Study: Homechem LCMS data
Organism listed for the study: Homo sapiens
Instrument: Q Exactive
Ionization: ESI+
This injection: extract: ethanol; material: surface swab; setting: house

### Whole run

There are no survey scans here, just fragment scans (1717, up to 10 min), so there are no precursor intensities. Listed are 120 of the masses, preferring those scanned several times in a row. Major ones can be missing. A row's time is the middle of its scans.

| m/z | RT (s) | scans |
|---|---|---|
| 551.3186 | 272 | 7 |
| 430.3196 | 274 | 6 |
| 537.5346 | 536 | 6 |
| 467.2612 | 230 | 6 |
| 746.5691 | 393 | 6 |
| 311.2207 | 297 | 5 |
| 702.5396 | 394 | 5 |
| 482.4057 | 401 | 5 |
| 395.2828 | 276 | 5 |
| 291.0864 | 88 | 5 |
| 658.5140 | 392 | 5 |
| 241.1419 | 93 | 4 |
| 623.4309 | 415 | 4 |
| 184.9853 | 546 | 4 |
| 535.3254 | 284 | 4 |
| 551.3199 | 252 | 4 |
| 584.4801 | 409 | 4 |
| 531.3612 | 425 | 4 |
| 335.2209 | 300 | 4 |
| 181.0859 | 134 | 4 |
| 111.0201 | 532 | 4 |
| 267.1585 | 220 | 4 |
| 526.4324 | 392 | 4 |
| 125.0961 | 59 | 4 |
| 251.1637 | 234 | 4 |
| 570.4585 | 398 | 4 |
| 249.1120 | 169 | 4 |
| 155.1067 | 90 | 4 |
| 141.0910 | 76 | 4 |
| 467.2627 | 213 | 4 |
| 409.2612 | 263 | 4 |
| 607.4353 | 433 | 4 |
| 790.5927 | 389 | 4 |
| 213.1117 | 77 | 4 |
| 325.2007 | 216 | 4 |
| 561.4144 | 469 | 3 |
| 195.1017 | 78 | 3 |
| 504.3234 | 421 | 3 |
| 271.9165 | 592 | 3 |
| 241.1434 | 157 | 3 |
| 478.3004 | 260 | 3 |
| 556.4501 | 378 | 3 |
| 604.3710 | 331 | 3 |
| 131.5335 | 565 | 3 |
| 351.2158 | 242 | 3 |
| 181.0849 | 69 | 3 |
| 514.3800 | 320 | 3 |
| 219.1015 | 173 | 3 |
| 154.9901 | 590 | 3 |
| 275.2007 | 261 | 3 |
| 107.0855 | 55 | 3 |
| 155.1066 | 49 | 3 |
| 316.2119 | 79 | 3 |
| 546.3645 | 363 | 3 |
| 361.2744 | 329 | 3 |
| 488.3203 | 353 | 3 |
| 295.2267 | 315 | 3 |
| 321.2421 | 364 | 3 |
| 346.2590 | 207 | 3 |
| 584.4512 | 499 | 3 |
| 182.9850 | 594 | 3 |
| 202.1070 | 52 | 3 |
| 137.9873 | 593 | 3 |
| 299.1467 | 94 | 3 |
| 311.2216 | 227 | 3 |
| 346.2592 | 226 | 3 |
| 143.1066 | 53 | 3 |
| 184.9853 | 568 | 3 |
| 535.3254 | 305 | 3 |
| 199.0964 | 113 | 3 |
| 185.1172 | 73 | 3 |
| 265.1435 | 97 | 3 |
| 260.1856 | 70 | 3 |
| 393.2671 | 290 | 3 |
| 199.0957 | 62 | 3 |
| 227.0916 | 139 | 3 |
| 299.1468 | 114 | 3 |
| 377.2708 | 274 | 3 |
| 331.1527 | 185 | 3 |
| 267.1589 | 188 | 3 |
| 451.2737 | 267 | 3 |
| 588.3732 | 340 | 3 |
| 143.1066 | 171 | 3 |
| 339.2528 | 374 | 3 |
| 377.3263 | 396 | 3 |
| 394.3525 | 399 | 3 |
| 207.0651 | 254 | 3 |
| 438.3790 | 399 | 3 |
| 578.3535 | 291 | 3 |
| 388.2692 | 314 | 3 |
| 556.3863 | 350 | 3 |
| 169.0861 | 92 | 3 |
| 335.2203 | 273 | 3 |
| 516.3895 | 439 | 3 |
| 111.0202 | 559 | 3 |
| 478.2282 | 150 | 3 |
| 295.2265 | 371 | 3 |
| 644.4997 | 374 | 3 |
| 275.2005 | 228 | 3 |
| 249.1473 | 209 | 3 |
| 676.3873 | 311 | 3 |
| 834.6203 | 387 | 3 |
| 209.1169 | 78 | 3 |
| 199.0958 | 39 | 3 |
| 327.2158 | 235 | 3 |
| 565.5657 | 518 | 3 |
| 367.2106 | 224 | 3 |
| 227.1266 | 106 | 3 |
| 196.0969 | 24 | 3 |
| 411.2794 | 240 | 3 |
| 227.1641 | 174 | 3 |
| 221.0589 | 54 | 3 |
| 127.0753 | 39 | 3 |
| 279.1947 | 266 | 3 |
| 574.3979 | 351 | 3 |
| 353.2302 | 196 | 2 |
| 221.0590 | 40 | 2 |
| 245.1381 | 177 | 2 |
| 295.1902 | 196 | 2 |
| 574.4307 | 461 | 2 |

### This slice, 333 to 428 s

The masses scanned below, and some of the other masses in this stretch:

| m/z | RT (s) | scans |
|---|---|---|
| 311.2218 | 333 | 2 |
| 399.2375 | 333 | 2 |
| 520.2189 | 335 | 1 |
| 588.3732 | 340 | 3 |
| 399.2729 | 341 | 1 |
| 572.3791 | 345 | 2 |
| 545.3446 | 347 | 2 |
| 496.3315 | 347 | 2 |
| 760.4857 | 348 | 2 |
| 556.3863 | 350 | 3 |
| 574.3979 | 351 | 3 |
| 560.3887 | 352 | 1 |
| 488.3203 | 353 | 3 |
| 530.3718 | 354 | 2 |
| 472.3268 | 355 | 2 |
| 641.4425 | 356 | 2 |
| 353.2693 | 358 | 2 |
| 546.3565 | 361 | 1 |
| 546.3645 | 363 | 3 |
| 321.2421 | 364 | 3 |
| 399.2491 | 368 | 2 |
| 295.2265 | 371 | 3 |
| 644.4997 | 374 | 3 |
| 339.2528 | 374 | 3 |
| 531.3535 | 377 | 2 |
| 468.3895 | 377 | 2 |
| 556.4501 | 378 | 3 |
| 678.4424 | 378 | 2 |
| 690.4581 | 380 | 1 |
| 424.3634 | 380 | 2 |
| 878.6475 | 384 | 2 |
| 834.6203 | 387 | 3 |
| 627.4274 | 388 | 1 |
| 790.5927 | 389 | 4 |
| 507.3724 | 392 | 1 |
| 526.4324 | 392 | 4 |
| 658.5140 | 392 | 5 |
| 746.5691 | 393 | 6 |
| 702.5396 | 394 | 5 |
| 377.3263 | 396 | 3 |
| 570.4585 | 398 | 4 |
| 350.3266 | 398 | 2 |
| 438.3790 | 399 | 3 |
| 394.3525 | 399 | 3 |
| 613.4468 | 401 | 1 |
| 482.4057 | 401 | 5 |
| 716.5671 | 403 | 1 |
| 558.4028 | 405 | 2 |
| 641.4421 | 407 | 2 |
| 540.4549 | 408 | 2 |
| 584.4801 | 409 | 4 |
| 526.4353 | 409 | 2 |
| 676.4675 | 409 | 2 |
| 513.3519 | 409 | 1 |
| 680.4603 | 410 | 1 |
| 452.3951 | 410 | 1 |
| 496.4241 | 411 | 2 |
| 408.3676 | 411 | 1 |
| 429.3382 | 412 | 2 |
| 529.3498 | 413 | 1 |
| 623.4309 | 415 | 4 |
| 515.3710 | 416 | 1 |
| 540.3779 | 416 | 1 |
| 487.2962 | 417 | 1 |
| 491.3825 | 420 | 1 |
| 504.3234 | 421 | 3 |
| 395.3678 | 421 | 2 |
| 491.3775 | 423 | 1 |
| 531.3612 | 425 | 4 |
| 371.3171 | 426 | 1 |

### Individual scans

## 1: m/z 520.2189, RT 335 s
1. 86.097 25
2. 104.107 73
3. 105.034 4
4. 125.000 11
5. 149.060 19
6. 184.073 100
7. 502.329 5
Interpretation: Fragments with one fitting formula: 104.107 C5H14NO+, 86.097 C5H12N+.

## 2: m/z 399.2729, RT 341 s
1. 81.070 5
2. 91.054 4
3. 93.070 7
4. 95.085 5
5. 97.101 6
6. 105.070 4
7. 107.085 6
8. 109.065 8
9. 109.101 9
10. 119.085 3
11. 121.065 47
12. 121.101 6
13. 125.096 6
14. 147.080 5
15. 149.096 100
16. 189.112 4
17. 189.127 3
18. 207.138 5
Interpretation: Best ion formula, uncertain: C22H39O6+. This ion alone may not settle the call. (p = 0.55)

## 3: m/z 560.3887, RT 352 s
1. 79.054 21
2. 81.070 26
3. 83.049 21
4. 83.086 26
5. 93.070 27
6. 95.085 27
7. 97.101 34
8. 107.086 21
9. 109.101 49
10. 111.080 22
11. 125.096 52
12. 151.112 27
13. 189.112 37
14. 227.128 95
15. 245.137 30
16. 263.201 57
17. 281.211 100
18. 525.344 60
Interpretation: Fragments with one fitting formula: 151.112 C10H15O+, 109.101 C8H13+, 97.101 C7H13+, 95.085 C7H11+, 93.070 C7H9+.

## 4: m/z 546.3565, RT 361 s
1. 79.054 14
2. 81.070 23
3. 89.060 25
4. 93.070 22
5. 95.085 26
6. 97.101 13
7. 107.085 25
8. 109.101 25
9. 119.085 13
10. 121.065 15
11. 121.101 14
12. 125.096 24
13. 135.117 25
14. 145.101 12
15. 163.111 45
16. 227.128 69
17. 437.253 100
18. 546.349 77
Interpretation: Candidate ion formulas, none certain: C28H53NO7P+, score 0.47. Fragments with one fitting formula: 135.117 C10H15+, 109.101 C8H13+, 107.085 C8H11+, 95.085 C7H11+, 89.060 C4H9O2+.

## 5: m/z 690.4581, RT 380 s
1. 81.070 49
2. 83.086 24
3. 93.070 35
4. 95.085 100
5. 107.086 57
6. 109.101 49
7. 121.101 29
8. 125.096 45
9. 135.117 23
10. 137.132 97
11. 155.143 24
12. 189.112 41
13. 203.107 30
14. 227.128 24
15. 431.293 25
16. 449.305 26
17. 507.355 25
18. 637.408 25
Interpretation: Candidate ion formulas, none certain: C39H64NO9+, score 0.70. Fragments with one fitting formula: 137.132 C10H17+, 109.101 C8H13+, 107.086 C8H11+, 95.085 C7H11+, 81.070 C6H9+.

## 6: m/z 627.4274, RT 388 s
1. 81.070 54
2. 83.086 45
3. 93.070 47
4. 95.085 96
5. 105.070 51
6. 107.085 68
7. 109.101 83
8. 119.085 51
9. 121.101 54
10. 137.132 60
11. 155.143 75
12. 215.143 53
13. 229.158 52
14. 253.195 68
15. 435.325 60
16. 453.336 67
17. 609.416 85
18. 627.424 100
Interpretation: Assigned ions: 609.416 C38H57O6+, 155.143 C10H19O+, 109.101 C8H13+, 95.085 C7H11+. Best ion formula, uncertain: C38H59O7+. (p = 0.85)

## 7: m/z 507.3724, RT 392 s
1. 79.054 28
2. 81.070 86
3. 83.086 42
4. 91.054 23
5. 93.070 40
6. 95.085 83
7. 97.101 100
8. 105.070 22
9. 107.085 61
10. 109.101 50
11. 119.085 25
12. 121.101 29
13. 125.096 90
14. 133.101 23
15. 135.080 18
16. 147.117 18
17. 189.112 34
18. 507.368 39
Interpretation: Candidate ion formulas, none certain: C27H55O6S+, score 0.11. Fragments with one fitting formula: 109.101 C8H13+, 107.085 C8H11+, 97.101 C7H13+, 95.085 C7H11+, 81.070 C6H9+.

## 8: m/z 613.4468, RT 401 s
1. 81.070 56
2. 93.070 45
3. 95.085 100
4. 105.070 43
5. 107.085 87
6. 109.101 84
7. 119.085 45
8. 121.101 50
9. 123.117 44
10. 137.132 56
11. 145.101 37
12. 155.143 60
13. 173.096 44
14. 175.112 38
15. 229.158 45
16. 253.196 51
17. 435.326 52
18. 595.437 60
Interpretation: Peaks explained: 595.437 C38H59O5+, 155.143 C10H19O+, 109.101 C8H13+, 107.085 C8H11+, 95.085 C7H11+, 81.070 C6H9+. Formula only (level 4): ion C38H61O6+; adduct uncertain.

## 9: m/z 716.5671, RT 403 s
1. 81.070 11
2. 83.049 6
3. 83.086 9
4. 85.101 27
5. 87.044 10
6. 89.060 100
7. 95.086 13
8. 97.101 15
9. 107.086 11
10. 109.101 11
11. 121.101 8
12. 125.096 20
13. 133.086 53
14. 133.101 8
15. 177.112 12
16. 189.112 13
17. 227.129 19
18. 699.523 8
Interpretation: Best ion formula, uncertain: C40H78NO9+. The call may need more than this one scan. (p = 0.71)

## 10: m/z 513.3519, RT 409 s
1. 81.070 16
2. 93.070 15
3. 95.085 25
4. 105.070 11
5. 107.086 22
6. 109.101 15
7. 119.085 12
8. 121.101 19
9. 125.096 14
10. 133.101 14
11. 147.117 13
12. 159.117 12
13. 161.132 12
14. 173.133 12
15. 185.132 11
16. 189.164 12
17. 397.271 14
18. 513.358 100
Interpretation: Ion C30H50NaO5+, likely [M+Na]+ of C30H50O5; structure open. This scan alone may not settle the call. (p = 0.86)

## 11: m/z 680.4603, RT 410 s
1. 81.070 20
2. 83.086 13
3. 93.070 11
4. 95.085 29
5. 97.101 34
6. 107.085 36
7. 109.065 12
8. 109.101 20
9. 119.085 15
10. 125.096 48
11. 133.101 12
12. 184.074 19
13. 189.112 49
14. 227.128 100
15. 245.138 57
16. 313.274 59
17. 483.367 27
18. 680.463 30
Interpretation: Fragments with one fitting formula: 109.101 C8H13+, 107.085 C8H11+, 97.101 C7H13+, 95.085 C7H11+, 81.070 C6H9+.

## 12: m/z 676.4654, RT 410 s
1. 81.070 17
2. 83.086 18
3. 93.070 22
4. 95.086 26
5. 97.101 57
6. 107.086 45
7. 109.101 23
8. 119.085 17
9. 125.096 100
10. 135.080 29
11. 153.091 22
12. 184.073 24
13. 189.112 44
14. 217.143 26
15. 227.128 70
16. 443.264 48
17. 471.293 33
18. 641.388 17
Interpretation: Best ion formula, uncertain: C35H66NO11+. This scan alone may not settle the call. (p = 0.72).
Possible structures for C35H62O11 [M+NH4]+ (probability):
  CCCCCCCCCc1ccc(OCCOCCOCCOCCOCCOCCOCCOCCOCCOC(C)=O)cc1 (0.39)
  none of these (0.61)

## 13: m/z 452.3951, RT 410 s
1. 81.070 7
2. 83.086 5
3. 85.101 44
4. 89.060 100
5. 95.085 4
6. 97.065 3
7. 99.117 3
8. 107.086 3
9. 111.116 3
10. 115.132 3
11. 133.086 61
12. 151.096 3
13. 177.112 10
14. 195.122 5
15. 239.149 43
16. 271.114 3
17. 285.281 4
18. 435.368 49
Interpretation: [M+NH4]+ of C24H50O6; a weak lead is CCCCCCCCCCCCCCOCCOCCOCCOCCOCCO or something close to it. (p = 0.63) Likely class: Organooxygen compounds. This scan alone may not settle the call.

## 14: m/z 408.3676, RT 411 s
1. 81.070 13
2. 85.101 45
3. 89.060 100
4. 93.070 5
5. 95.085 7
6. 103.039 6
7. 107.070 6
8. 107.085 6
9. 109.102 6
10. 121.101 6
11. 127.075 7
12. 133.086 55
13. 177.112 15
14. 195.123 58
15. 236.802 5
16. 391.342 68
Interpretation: Assigned ions: 391.342 C22H47O5+, 195.123 C8H19O5+, 85.101 C6H13+. [M+NH4]+ of C22H46O5; a weak lead is 2-[2-[2-(2-tetradecoxyethoxy)ethoxy]ethoxy]ethanol, CCCCCCCCCCCCCCOCCOCCOCCOCCO or something close to it. (p = 0.67) Likely class: Organooxygen compounds.

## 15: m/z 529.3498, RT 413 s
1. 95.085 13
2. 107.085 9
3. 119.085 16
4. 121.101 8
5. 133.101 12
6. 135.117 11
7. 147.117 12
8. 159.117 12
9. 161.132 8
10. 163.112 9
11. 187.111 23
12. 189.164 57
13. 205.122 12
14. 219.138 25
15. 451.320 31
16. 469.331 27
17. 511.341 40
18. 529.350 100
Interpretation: Best ion formula, uncertain: C30H50NaO6+. This scan alone may not settle the call. (p = 0.84)

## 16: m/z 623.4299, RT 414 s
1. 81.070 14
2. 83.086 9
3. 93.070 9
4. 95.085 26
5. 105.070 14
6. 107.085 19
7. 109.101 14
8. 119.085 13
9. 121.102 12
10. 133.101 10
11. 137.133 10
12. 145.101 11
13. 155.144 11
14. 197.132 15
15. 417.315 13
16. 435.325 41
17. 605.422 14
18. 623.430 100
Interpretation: Fragment formulas: 435.325 C30H43O2+, 197.132 C15H17+, 107.085 C8H11+, 95.085 C7H11+. Best ion formula, uncertain: C39H59O6+. (p = 0.58)

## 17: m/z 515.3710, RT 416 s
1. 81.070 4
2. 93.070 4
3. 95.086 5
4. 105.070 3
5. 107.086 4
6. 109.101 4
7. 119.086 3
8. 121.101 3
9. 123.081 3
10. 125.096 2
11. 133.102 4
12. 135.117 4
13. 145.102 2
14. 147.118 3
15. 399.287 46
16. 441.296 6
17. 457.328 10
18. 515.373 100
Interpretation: Assigned product ions: 457.328 C27H46NaO4+, 441.296 C26H42NaO4+, 399.287 C24H40NaO3+, 95.086 C7H11+. Ion C30H52NaO5+, likely [M+Na]+ of C30H52O5; structure open. (p = 0.87)

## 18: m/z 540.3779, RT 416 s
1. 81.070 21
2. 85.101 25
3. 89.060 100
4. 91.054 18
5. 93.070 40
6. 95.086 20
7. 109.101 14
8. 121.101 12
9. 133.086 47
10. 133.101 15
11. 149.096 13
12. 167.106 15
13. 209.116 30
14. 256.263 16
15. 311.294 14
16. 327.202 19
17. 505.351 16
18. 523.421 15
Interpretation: Best ion formula, uncertain: C27H50N5O6+. The call may need more than this one scan. (p = 0.60)

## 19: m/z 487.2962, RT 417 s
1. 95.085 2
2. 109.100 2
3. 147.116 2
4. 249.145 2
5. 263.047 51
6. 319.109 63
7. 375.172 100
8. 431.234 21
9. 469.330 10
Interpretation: [M+H]+ of C29H43O4P; best candidate, uncertain: CC(C)(C)c1cc2c(c(C(C)(C)C)c1)OP(=O)(O)Oc1c(cc(C(C)(C)C)cc1C(C)(C)C)C2. (p = 0.54). Likely class: Organic phosphoric acids and derivatives.
Possible structures for C29H43O4P [M+H]+ (probability):
  CC(C)(C)c1cc2c(c(C(C)(C)C)c1)OP(=O)(O)Oc1c(cc(C(C)(C)C)cc1C(C)(C)C)C2 (0.54)
  CC(C)(C)c1ccc2c(C(C)(C)C)c1Cc1c(C(C)(C)C)ccc(c1C(C)(C)C)OP(=O)(O)O2 (0.04)
  COP1(=O)Oc2c(cc(C(C)(C)C)cc2C(C)(C)C)-c2cc(C(C)(C)C)cc(C(C)(C)C)c2O1 (0.04)
  CC(C)(C)c1cc2c(c(C(C)(C)C)c1)Cc1c(cc(C(C)(C)C)cc1C(C)(C)C)OP(=O)(O)O2 (0.04)
  none of these (0.34)

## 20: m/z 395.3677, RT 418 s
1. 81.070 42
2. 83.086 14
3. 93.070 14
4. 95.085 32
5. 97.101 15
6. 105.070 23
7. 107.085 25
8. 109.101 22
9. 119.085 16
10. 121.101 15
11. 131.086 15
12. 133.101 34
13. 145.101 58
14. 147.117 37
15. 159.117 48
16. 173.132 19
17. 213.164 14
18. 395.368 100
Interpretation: Fragments: 159.117 C12H15+, 147.117 C11H15+, 81.070 C6H9+. Ion C29H47+, likely [M+H-2H2O]+ of C29H50O2; structure open. (p = 0.85) Likely class: Steroids and steroid derivatives.

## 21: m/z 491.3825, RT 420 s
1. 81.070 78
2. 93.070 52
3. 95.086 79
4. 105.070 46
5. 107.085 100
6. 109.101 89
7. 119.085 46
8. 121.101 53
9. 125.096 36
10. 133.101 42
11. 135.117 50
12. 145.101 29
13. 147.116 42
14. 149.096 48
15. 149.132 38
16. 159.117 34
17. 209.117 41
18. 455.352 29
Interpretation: Candidate ion formulas, none certain: C29H51N2O4+, score 0.24. Fragments with one fitting formula: 109.101 C8H13+, 107.085 C8H11+, 95.086 C7H11+, 93.070 C7H9+, 81.070 C6H9+.

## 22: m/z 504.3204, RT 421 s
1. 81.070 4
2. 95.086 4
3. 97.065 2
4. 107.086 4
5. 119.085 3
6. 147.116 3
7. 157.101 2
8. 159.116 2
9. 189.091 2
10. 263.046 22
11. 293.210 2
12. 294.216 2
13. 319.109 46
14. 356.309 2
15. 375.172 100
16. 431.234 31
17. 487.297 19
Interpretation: Appears at about the same time as scan 19, and together they fit one molecule, C29H43O4P, as [M+H]+ there and [M+NH4]+ here. Peaks explained: 431.234 C25H36O4P+, 375.172 C21H28O4P+, 319.109 C17H20O4P+. [M+NH4]+ of C29H43O4P; best candidate, uncertain: CC(C)(C)c1cc2c(c(C(C)(C)C)c1)OP(=O)(O)Oc1c(cc(C(C)(C)C)cc1C(C)(C)C)C2. (p = 0.62).
Possible structures for C29H43O4P [M+NH4]+ (probability):
  CC(C)(C)c1cc2c(c(C(C)(C)C)c1)OP(=O)(O)Oc1c(cc(C(C)(C)C)cc1C(C)(C)C)C2 (0.62)
  none of these (0.38)

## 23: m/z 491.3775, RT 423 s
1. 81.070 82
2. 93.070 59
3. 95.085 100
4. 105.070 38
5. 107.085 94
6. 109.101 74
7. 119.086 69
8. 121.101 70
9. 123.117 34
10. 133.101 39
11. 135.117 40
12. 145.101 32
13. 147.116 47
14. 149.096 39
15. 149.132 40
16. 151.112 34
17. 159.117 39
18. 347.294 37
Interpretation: Fragments with one fitting formula: 119.086 C9H11+, 109.101 C8H13+, 107.085 C8H11+, 95.085 C7H11+, 81.070 C6H9+.

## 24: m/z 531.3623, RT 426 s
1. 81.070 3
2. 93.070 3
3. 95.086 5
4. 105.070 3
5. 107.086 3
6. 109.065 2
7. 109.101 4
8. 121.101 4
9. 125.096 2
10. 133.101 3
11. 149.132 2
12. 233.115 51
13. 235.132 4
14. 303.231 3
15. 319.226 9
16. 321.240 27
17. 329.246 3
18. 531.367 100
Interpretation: Best ion formula, uncertain: C30H52NaO6+. This scan alone may not settle the call. (p = 0.85)

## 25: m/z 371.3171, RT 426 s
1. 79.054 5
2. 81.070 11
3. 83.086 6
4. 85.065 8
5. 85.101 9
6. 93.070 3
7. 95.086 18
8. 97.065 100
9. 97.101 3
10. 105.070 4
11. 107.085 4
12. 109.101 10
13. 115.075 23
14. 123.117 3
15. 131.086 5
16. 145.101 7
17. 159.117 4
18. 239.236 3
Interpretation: Best ion formula, uncertain: C22H43O4+. This ion alone may not settle the call. (p = 0.86)

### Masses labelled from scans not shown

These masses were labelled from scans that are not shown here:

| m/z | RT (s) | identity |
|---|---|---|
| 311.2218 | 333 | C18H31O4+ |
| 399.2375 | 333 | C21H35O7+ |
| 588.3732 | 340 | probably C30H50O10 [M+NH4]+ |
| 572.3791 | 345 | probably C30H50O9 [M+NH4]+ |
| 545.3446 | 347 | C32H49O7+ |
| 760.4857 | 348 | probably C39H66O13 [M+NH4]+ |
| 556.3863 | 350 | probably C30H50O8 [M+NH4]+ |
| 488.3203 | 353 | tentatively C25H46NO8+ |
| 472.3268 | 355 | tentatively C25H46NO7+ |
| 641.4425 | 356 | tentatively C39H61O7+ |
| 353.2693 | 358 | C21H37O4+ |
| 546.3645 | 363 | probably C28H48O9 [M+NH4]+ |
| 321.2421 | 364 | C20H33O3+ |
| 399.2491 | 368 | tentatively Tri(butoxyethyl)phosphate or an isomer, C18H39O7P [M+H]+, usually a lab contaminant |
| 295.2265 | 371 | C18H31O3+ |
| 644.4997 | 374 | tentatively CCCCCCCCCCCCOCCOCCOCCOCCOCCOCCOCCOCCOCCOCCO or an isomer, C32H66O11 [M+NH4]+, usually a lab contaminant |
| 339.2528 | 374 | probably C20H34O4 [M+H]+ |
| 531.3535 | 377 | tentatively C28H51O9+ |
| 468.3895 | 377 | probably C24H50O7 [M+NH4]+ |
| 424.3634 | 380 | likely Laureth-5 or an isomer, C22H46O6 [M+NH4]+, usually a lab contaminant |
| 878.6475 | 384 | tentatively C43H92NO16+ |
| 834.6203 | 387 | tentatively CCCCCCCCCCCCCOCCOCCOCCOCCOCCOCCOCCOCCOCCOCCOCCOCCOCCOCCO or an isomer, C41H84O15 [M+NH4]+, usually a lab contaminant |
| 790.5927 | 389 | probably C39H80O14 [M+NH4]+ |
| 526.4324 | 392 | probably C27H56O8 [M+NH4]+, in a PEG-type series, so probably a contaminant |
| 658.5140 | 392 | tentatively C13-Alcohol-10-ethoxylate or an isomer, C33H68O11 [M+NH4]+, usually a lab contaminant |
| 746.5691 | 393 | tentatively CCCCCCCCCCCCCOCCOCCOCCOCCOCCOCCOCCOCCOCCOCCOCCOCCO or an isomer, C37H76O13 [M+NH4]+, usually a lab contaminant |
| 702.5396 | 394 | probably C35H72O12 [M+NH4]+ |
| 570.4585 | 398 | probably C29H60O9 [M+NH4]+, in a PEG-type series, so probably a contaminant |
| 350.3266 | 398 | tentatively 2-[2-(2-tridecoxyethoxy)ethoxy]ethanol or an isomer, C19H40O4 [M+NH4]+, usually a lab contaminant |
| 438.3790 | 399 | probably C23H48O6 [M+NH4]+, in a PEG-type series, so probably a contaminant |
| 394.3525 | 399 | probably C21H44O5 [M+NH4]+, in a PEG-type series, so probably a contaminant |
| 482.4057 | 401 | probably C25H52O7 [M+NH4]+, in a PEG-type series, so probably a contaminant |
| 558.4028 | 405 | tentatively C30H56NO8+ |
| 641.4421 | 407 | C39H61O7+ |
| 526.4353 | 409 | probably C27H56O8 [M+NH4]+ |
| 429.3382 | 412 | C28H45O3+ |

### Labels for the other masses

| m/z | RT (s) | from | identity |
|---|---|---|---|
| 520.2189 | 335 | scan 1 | unlabelled |
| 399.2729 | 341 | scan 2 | tentatively C22H39O6+ |
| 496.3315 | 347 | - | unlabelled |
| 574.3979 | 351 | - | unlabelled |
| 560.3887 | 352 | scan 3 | unlabelled |
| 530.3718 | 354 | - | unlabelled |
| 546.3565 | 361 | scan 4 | unlabelled |
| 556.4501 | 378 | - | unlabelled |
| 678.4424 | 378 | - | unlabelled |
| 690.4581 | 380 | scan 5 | unlabelled |
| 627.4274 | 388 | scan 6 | tentatively C38H59O7+ |
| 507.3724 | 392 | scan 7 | unlabelled |
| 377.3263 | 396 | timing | probably [M+H]+ of the molecule that gives 394.3525 (C21H44O5), in a PEG-type series, so probably a contaminant |
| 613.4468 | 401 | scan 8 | C38H61O6+ |
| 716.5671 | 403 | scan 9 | tentatively C40H78NO9+ |
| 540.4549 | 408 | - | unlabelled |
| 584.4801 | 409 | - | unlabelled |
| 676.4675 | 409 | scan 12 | tentatively C35H66NO11+ |
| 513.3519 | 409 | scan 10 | probably C30H50O5 [M+Na]+ |
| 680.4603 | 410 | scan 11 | unlabelled |
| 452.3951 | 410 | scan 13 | tentatively CCCCCCCCCCCCCCOCCOCCOCCOCCOCCO or an isomer, C24H50O6 [M+NH4]+, usually a lab contaminant |
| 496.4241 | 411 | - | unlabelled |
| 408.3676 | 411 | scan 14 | tentatively 2-[2-[2-(2-tetradecoxyethoxy)ethoxy]ethoxy]ethanol or an isomer, C22H46O5 [M+NH4]+, usually a lab contaminant |
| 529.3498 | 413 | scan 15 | tentatively C30H50NaO6+ |
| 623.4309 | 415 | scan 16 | tentatively C39H59O6+ |
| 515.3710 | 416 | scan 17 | probably C30H52O5 [M+Na]+ |
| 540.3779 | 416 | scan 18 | tentatively C27H50N5O6+ |
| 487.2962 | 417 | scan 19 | tentatively CC(C)(C)c1cc2c(c(C(C)(C)C)c1)OP(=O)(O)Oc1c(cc(C(C)(C)C)cc1C(C)(C)C)C2, C29H43O4P [M+H]+, usually a lab contaminant |
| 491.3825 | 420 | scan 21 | unlabelled |
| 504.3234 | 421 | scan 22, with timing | probably [M+NH4]+ of the molecule that gives 487.2962 (C29H43O4P), usually a lab contaminant |
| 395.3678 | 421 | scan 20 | probably C29H50O2 [M+H-2H2O]+ |
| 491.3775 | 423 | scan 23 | unlabelled |
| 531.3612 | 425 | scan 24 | tentatively C30H52NaO6+ |
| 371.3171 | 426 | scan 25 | tentatively C22H43O4+ |

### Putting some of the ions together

- At 399 s, 2 masses probably come from one molecule, C21H44O5, in a PEG-type series, so probably a contaminant: 394.3525 [M+NH4]+ and 377.3263 [M+H]+.
- At 417 s, 2 masses probably come from one molecule, tentatively CC(C)(C)c1cc2c(c(C(C)(C)C)c1)OP(=O)(O)Oc1c(cc(C(C)(C)C)cc1C(C)(C)C)C2 (C29H43O4P), usually a lab contaminant: 487.2962 [M+H]+ and 504.3234 [M+NH4]+.